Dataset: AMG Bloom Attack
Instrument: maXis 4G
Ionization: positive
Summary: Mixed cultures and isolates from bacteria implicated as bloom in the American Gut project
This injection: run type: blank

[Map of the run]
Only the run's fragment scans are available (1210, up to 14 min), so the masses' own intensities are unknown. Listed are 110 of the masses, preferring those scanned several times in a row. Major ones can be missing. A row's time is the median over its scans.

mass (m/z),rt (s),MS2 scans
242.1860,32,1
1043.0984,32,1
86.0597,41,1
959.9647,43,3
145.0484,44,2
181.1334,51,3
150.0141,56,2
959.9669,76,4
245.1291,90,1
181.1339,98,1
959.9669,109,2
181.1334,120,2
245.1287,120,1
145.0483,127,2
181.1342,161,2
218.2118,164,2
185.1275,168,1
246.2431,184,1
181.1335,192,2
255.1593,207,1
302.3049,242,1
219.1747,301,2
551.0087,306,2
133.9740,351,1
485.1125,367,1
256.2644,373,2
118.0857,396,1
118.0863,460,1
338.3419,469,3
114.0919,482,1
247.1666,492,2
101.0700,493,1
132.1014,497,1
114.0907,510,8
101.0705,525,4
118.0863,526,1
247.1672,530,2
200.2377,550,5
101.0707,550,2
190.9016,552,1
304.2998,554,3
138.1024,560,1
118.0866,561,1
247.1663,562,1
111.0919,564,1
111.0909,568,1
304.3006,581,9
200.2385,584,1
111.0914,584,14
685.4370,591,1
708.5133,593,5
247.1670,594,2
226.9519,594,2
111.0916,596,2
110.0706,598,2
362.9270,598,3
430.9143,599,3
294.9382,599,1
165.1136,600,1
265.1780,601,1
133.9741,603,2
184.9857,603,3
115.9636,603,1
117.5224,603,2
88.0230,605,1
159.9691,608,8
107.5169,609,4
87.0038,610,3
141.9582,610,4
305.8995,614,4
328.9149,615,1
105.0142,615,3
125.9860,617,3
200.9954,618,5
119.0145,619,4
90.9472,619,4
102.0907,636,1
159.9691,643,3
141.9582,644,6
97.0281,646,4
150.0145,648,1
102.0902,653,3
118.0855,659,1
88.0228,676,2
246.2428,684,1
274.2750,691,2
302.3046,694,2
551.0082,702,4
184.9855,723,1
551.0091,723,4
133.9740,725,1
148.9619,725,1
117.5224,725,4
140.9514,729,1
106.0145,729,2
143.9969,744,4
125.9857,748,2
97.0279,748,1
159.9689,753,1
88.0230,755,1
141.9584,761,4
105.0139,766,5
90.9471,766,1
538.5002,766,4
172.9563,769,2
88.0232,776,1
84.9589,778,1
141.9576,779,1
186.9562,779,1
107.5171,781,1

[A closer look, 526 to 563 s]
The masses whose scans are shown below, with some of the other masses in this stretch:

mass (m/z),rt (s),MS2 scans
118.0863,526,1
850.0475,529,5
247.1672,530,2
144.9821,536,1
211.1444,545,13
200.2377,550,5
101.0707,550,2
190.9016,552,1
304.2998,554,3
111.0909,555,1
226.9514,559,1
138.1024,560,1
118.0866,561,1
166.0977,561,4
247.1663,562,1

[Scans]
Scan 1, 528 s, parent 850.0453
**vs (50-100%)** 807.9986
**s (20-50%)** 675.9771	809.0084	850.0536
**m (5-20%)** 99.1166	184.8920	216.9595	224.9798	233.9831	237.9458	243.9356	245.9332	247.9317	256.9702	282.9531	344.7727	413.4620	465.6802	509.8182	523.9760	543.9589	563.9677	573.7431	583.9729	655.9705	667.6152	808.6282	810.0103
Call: Mass differences fit C3H6 to 807.9986.

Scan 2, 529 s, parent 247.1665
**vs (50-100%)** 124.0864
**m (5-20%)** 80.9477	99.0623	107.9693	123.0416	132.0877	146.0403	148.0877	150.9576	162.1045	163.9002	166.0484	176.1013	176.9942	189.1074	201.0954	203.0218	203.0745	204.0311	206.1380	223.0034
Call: Best ion formula, uncertain: C12H19N6+. This scan alone may not settle the call. Confidence 0.90.

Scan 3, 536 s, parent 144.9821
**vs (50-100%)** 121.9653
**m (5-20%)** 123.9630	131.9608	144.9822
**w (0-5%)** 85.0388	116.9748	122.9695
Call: Likely inorganic or metal-containing ion. Confidence 0.80.

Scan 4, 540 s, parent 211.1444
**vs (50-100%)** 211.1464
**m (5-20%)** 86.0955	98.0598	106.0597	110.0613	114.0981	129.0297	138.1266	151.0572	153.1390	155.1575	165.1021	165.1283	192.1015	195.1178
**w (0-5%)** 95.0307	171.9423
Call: Mass differences fit C2H6O to 165.1021.

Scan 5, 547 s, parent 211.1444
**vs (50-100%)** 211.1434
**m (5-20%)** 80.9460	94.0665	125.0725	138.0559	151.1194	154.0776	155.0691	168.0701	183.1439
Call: Assigned product ions: 138.0559 C7H8NO2+, 94.0665 C6H8N+. Best ion formula, uncertain: C11H19N2O2+.

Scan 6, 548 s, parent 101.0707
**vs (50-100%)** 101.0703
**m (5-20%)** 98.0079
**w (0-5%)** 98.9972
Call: Best ion formula, uncertain: C4H9N2O+. This scan alone may not settle the call.

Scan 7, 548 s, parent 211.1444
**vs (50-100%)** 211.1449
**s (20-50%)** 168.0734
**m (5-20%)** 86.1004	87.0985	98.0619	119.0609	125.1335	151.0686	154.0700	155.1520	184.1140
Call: Best ion formula, uncertain: C11H19N2O2+. This scan alone may not settle the call.

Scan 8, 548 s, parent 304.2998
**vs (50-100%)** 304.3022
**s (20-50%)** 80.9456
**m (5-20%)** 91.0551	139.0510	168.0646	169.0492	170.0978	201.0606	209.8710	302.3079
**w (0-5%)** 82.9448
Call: Best ion formula, uncertain: C21H38N+. This scan alone may not settle the call.

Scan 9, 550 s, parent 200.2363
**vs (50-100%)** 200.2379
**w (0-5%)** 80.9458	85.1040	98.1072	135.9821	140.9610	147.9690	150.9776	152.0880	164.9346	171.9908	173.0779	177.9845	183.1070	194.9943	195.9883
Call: Best ion formula, uncertain: C13H30N+. This scan alone may not settle the call.

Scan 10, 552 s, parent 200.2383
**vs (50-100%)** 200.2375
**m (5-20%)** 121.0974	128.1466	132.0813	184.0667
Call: Ion formula C13H30N+; adduct and structure open. This scan alone may not settle the call.

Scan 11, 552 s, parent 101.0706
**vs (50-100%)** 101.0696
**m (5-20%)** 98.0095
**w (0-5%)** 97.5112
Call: Best ion formula, uncertain: C4H9N2O+. This scan alone may not settle the call.

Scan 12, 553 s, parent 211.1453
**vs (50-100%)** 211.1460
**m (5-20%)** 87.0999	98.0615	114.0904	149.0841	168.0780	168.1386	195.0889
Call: Mass differences fit HNCO to 168.1386. Ion formula C11H19N2O2+; adduct and structure open. This scan alone may not settle the call. Confidence 0.92.
Candidates for C11H18N2O2 [M+H]+, with the chance of each:
- Cyclo(proline-leucine), CC(C)CC1NC(=O)C2CCCN2C1=O: 13%
- none of these: 87%

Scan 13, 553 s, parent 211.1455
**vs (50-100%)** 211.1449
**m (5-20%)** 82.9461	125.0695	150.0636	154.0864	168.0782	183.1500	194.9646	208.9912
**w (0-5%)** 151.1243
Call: Mass differences fit CO to 183.1500, C2H4O2 to 151.1243. Ion formula C11H19N2O2+; adduct and structure open. This scan alone may not settle the call.

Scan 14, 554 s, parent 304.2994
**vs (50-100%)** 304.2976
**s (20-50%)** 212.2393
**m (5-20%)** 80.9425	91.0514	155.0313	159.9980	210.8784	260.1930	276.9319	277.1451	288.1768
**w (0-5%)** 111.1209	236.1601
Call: Best ion formula, uncertain: C21H38N+.

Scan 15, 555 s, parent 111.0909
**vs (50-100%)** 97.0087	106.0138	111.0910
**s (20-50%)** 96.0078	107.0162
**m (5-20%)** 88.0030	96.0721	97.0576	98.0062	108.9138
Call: Best ion formula, uncertain: C6H11N2+. Much of the strong signal is not assigned to this ion.

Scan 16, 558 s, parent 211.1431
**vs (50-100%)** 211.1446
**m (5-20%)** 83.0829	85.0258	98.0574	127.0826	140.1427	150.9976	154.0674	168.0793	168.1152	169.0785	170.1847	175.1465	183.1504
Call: Ion formula C11H19N2O2+; adduct and structure open. This scan alone may not settle the call.

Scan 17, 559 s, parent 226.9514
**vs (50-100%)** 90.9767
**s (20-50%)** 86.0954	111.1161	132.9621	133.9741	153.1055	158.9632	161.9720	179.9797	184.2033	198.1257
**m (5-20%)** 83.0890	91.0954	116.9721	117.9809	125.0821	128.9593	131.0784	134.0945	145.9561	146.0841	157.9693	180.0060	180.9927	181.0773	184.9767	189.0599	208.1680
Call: No annotation.

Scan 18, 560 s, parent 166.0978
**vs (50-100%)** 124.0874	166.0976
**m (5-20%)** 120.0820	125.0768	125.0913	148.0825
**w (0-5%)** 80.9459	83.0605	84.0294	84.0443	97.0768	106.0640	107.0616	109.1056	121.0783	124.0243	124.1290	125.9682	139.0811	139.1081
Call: Mass differences fit C2H2O to 124.0874. Ion C8H12N3O+, likely [M+H]+ of C8H11N3O; structure open. This scan alone may not settle the call. Confidence 0.83.
Candidates for C8H11N3O [M+H]+, with the chance of each:
- N-(2,5-dimethylpyrimidin-4-yl)acetamide, CC(=O)Nc1nc(C)ncc1C (in silico): 8%
- CC(=O)Nc1cnc(C)nc1C (in silico): 4%
- CC(=O)Nc1nc(C)cnc1C (in silico): 3%
- none of these: 85%

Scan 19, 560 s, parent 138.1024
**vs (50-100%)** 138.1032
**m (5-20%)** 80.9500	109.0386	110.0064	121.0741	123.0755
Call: Ion C7H12N3+, likely [M+H]+ of C7H11N3; structure open.

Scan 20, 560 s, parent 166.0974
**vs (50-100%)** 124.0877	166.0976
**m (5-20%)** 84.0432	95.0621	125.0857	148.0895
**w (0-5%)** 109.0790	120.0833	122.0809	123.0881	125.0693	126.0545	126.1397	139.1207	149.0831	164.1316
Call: Ion C8H12N3O+, likely [M+H]+ of C8H11N3O; structure open. This scan alone may not settle the call. Confidence 0.93.
Candidates for C8H11N3O [M+H]+, with the chance of each:
- CC(=O)Nc1cnc(C)nc1C (in silico): 7%
- N-(2,5-dimethylpyrimidin-4-yl)acetamide, CC(=O)Nc1nc(C)ncc1C (in silico): 6%
- N-(4,6-dimethylpyrimidin-2-yl)acetamide, CC(=O)Nc1nc(C)cc(C)n1: 5%
- 1-(4,6-dimethyl-1,3,5-triazin-2-yl)propan-2-one, CC(=O)Cc1nc(C)nc(C)n1: 5%
- none of these: 77%

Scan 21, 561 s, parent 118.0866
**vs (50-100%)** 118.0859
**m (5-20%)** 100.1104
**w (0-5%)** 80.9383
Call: Best ion formula, uncertain: C5H12NO2+. This scan alone may not settle the call.

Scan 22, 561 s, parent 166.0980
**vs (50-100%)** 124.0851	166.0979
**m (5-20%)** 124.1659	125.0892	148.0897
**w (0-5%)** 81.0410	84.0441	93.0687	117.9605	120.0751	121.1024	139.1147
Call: Ion C8H12N3O+, likely [M+H]+ of C8H11N3O; structure open. This scan alone may not settle the call. Confidence 0.92.
Candidates for C8H11N3O [M+H]+, with the chance of each:
- N-(2,5-dimethylpyrimidin-4-yl)acetamide, CC(=O)Nc1nc(C)ncc1C (in silico): 7%
- CC(=O)Nc1cnc(C)nc1C (in silico): 6%
- 1-(4,6-dimethyl-1,3,5-triazin-2-yl)propan-2-one, CC(=O)Cc1nc(C)nc(C)n1: 3%
- none of these: 84%

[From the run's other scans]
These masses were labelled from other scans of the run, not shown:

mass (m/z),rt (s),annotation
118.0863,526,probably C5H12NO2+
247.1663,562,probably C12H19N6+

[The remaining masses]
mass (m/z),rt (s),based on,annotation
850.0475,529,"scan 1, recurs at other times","no label (perhaps background, or a peak's tail)"
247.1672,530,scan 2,tentatively C12H19N6+
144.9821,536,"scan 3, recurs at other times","probably an inorganic or metal-containing ion (perhaps background, or a peak's tail)"
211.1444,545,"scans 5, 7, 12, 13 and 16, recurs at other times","tentatively C11H19N2O2+ (perhaps background, or a peak's tail)"
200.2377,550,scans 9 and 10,tentatively C13H30N+
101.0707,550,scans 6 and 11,tentatively C4H9N2O+
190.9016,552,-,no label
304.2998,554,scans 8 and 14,tentatively C21H38N+
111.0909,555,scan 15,tentatively C6H11N2+ (the spectrum may be mixed)
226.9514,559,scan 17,no label
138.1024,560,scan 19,probably C7H11N3 [M+H]+
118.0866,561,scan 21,tentatively C5H12NO2+
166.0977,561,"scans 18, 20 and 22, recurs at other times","probably C8H11N3O [M+H]+ (perhaps background, or a peak's tail)"